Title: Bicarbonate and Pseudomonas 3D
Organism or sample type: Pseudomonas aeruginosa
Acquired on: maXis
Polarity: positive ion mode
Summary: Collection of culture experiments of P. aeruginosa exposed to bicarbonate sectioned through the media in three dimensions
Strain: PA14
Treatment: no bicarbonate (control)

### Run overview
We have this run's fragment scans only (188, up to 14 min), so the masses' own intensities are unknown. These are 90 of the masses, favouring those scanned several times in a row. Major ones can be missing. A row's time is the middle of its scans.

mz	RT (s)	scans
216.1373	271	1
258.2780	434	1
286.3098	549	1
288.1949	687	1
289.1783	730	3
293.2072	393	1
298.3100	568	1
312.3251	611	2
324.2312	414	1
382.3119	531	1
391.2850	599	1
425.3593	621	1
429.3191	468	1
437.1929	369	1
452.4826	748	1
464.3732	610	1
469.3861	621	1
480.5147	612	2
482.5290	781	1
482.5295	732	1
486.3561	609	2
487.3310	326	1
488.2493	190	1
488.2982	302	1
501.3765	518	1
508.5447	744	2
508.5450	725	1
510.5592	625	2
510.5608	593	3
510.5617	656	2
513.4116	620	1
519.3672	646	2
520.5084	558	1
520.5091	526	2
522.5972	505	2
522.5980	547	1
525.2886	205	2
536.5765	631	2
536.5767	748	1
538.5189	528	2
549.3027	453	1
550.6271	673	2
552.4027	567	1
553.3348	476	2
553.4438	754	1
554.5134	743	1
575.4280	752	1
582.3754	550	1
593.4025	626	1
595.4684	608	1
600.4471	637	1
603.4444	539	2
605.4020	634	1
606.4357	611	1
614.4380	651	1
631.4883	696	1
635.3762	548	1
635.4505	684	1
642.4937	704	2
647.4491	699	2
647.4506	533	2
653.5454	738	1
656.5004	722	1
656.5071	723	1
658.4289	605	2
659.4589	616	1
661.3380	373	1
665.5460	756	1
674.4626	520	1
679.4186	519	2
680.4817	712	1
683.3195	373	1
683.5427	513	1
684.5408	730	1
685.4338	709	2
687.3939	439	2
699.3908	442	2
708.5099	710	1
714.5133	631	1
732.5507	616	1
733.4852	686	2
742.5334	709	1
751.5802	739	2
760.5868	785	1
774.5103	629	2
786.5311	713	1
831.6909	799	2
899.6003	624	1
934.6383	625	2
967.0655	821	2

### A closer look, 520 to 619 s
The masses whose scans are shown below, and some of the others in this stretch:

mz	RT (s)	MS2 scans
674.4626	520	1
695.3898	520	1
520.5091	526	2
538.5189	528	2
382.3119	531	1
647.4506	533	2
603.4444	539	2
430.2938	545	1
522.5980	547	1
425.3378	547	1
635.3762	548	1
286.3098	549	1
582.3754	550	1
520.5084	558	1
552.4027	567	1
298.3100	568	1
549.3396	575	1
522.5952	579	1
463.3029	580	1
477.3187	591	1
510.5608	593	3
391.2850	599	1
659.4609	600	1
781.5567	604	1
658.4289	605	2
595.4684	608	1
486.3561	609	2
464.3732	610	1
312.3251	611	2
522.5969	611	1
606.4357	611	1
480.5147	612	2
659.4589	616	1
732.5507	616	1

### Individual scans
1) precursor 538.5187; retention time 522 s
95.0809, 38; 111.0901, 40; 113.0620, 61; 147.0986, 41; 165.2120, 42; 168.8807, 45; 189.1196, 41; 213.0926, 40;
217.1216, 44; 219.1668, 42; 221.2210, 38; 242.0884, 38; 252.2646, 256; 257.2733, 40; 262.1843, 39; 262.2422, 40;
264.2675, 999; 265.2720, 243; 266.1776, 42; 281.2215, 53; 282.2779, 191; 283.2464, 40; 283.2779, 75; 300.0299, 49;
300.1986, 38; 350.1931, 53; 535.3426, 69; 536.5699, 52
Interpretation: Level 3: Cer 18:1;O2/16:0 | C34H67NO3 | [M+H]+. Double-bond positions are not determined.
Peak assignments: 264.2675 = C18H34N+ | 282.2779 = C18H36NO+

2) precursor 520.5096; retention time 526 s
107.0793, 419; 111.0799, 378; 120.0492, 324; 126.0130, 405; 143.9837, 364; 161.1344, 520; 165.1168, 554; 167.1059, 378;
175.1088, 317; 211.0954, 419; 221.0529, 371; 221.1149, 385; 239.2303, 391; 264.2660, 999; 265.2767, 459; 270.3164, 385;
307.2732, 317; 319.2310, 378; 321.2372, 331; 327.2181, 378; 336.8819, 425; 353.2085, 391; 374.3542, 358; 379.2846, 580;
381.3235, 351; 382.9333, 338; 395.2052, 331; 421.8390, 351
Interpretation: Lipid: Cer 18:1;O2/16:0 (C34H67NO3, [M+H-H2O]+). Double-bond positions are not determined.
Peak assignments: 111.0799 = C7H11O+ | 167.1059 = C10H15O2+ | 270.3164 = C18H40N+ | 374.3542 = C26H46O+•

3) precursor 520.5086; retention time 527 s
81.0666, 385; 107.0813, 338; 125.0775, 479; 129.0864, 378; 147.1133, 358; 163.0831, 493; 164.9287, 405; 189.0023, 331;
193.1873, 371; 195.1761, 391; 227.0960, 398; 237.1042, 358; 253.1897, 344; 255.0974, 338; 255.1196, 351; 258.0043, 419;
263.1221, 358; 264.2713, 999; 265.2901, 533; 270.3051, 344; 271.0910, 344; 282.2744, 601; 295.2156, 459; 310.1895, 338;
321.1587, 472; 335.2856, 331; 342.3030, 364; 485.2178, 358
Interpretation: Ion formula probably C34H66NO2+. Much of the strong signal is not assigned to this ion.

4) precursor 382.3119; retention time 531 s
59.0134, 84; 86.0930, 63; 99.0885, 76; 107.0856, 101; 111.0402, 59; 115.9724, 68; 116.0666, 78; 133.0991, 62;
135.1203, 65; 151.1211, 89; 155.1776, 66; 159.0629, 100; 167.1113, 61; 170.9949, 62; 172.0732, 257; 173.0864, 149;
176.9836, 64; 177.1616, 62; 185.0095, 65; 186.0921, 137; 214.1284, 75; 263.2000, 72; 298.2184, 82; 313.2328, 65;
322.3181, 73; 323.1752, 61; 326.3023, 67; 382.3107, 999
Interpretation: Ion formula probably C26H40NO+. A better scan would help confirm this.

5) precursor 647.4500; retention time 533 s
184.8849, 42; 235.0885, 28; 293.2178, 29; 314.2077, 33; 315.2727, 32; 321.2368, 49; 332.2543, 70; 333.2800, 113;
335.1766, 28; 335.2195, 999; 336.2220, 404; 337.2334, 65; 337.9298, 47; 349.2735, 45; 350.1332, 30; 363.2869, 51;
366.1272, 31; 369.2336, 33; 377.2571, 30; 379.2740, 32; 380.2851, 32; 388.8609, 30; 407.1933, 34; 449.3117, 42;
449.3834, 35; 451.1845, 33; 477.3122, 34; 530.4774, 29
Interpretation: Ion formula probably C36H64NaO8+. Estimated probability 0.54.
Peak assignments: 333.2800 = C22H37O2+ | 337.2334 = C18H34NaO4+ | 449.3117 = C23H45O8+

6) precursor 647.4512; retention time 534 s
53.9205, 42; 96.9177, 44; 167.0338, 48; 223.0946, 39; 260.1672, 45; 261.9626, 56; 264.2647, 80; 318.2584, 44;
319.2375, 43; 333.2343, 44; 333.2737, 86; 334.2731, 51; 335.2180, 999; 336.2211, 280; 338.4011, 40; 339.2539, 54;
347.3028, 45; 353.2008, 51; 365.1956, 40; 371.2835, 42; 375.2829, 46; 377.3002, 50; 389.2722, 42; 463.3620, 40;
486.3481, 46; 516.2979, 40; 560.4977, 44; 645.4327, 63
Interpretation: Ion formula probably C36H64NaO8+. A better scan would help confirm this. Estimated probability 0.77.
Peak assignments: 167.0338 = C8H7O4+ | 333.2737 = C20H38NaO2+ | 335.2180 = C18H32NaO4+ | 339.2539 = C20H35O4+ | 377.3002 = C22H42NaO3+ | 463.3620 = C25H51O7+

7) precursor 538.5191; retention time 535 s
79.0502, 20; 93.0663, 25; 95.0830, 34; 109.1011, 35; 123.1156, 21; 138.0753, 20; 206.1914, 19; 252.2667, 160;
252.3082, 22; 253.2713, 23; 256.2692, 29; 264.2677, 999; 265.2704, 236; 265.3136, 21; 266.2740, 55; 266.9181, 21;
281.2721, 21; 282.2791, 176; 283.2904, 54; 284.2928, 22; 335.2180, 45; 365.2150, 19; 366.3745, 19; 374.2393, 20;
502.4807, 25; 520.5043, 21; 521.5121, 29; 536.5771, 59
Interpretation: Lipid: Cer 18:1;O2/16:0 (C34H67NO3, [M+H]+).
Peak assignments: 252.2667 = C17H34N+ | 264.2677 = C18H34N+ | 282.2791 = C18H36NO+

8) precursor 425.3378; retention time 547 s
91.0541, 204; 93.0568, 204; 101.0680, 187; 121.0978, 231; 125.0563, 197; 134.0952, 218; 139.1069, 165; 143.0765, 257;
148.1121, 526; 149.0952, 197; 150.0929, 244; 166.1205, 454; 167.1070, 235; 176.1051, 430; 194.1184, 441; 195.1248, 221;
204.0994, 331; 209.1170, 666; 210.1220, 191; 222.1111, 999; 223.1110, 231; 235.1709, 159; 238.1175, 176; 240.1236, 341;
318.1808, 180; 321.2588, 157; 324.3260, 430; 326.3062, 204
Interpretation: Fragments with one fitting formula: 148.1121 C10H14N+, 91.0541 C7H7+. Candidate ion formulas, none certain: C24H45N2O4+, score 0.40. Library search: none.

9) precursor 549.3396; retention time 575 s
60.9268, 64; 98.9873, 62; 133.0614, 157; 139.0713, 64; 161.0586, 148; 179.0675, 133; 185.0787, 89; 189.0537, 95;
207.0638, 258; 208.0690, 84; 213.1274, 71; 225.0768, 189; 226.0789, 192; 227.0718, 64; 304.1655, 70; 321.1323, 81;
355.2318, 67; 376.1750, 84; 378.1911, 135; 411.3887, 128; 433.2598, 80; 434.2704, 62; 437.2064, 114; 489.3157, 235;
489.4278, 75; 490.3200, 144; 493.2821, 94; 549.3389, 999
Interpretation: Ion formula probably C29H50NaO8+. A better scan would help confirm this.

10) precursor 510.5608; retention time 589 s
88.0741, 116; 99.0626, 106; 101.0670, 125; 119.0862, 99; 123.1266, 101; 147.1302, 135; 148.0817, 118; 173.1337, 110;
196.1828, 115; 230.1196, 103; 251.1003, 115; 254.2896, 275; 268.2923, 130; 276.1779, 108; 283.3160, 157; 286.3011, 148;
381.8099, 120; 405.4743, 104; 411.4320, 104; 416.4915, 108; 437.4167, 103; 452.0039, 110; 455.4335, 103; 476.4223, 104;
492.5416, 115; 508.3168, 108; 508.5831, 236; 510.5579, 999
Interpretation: Ion formula probably C34H72NO+. A better scan would help confirm this. Much of the strong signal is not assigned to this ion.

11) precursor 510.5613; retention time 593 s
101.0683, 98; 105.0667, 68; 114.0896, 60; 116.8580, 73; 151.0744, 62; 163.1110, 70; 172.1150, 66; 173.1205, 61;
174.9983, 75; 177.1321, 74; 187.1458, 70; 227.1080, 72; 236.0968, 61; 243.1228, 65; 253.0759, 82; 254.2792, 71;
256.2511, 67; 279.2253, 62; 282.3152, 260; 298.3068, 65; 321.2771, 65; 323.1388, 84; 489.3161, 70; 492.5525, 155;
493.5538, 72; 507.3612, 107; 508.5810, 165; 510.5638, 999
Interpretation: Ion formula probably C34H72NO+.

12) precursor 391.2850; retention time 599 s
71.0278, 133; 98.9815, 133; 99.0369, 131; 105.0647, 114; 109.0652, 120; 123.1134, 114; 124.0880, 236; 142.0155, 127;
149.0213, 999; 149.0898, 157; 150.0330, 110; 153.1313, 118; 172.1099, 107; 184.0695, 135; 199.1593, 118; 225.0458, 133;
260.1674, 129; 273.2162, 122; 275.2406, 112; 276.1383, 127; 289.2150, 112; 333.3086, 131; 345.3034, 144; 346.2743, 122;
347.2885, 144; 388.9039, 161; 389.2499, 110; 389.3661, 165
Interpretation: Ion formula probably C24H39O4+. Much of the strong signal is not assigned to this ion.

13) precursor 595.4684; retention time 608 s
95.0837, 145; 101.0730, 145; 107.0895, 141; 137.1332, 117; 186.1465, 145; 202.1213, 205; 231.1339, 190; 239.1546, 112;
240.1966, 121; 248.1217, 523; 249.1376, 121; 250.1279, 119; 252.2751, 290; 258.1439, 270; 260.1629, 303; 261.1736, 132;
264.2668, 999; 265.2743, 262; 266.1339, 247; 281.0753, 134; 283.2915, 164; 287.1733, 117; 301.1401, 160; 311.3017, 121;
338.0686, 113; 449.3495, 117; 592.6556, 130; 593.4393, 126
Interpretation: Fragments with one fitting formula: 137.1332 C10H17+. No confident formula. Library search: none.

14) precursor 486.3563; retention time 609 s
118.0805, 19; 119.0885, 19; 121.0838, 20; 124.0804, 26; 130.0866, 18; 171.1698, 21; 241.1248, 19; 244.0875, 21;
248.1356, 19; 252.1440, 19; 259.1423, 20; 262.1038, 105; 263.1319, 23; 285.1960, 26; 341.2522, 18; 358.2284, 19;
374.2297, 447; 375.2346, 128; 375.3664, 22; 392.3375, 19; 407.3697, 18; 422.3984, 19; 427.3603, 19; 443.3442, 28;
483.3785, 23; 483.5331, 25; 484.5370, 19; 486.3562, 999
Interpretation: Ion formula probably C28H49NNaO4+. This ion alone may not settle the call. Estimated probability 0.80.
Peak assignments: 130.0866 = C6H12NO2+ | 262.1038 = C12H17NNaO4+ | 374.2297 = C20H33NNaO4+ | 486.3562 = C28H49NNaO4+ precursor

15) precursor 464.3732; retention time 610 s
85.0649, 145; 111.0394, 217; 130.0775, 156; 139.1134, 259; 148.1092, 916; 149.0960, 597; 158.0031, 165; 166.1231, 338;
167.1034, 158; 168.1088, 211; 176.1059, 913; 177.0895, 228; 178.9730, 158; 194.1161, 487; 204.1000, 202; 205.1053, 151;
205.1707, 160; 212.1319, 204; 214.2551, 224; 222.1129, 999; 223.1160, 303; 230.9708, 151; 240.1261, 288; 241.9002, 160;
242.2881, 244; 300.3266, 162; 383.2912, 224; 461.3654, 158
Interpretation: Ion formula probably C28H50NO4+. Estimated probability 0.81.
Peak assignments: 85.0649 = C5H9O+ | 130.0775 = C10H10+• | 149.0960 = C10H13O+ | 166.1231 = C10H16NO+ | 176.1059 = C11H14NO+ | 177.0895 = C11H13O2+ | 194.1161 = C11H16NO2+ | 204.1000 = C12H14NO2+ | 222.1129 = C12H16NO3+ | 300.3266 = C19H42NO+ | 383.2912 = C26H39O2+

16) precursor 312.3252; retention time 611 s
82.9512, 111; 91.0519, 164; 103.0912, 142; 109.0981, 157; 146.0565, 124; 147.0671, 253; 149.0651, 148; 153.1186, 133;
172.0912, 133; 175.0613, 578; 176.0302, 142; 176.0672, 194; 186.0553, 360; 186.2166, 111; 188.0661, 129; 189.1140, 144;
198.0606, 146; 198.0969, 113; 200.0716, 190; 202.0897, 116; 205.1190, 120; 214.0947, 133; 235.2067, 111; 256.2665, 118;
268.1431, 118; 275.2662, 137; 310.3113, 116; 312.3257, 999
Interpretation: Ion formula probably C20H42NO+. A better scan would help confirm this. Much of the strong signal is not assigned to this ion.

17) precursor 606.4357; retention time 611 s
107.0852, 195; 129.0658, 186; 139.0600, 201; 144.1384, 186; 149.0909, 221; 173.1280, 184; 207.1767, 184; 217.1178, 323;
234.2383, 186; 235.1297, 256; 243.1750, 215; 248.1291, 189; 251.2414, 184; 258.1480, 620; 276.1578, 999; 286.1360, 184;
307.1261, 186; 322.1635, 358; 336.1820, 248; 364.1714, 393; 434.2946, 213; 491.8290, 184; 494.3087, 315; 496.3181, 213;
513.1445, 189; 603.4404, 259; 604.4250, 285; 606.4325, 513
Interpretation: Fragments with one fitting formula: 149.0909 C5H13N2O3+, 107.0852 C8H11+. No confident formula. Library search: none.

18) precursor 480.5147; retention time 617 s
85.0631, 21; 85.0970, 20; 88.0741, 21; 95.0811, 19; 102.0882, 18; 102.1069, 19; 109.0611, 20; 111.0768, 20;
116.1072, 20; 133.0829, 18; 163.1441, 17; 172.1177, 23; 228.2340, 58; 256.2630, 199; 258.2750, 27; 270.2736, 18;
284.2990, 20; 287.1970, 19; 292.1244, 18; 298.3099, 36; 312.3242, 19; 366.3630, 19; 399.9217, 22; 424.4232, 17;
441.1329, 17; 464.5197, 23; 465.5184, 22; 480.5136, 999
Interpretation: Ion C32H66NO+, likely [M+H]+ of C32H65NO; structure open.

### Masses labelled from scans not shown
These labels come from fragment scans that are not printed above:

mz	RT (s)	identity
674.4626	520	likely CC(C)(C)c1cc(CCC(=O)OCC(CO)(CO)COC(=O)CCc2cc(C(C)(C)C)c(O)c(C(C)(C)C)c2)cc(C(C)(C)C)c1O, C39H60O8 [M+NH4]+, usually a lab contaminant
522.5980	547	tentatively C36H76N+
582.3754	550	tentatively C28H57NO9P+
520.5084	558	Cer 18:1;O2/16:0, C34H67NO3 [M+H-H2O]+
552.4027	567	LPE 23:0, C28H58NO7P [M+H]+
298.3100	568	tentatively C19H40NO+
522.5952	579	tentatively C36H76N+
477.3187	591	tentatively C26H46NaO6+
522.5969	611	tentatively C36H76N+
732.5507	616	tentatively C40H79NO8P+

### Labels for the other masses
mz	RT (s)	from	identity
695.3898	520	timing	probably [M+K]+ of the molecule that gives 674.4626 (C39H60O8), usually a lab contaminant
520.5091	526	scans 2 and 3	Cer 18:1;O2/16:0, C34H67NO3 [M+H-H2O]+
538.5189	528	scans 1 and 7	Cer 18:1;O2/16:0, C34H67NO3 [M+H]+
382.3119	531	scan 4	tentatively C26H40NO+
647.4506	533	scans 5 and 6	tentatively C36H64NaO8+
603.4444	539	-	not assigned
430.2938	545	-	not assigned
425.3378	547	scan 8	not assigned
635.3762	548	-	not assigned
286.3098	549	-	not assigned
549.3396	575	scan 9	tentatively C29H50NaO8+
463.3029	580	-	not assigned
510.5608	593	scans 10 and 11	tentatively C34H72NO+ (the spectrum may be mixed)
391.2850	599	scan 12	tentatively C24H39O4+ (the spectrum may be mixed)
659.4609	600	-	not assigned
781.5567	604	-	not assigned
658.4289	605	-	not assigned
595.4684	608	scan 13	not assigned
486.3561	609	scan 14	tentatively C28H49NNaO4+
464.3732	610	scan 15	tentatively C28H50NO4+
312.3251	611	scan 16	tentatively C20H42NO+ (the spectrum may be mixed)
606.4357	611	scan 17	not assigned
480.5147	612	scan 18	probably C32H65NO [M+H]+
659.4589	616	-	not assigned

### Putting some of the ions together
- At 520 s, 2 masses probably come from one molecule, likely CC(C)(C)c1cc(CCC(=O)OCC(CO)(CO)COC(=O)CCc2cc(C(C)(C)C)c(O)c(C(C)(C)C)c2)cc(C(C)(C)C)c1O (C39H60O8), usually a lab contaminant: 674.4626 [M+NH4]+ and 695.3898 [M+K]+.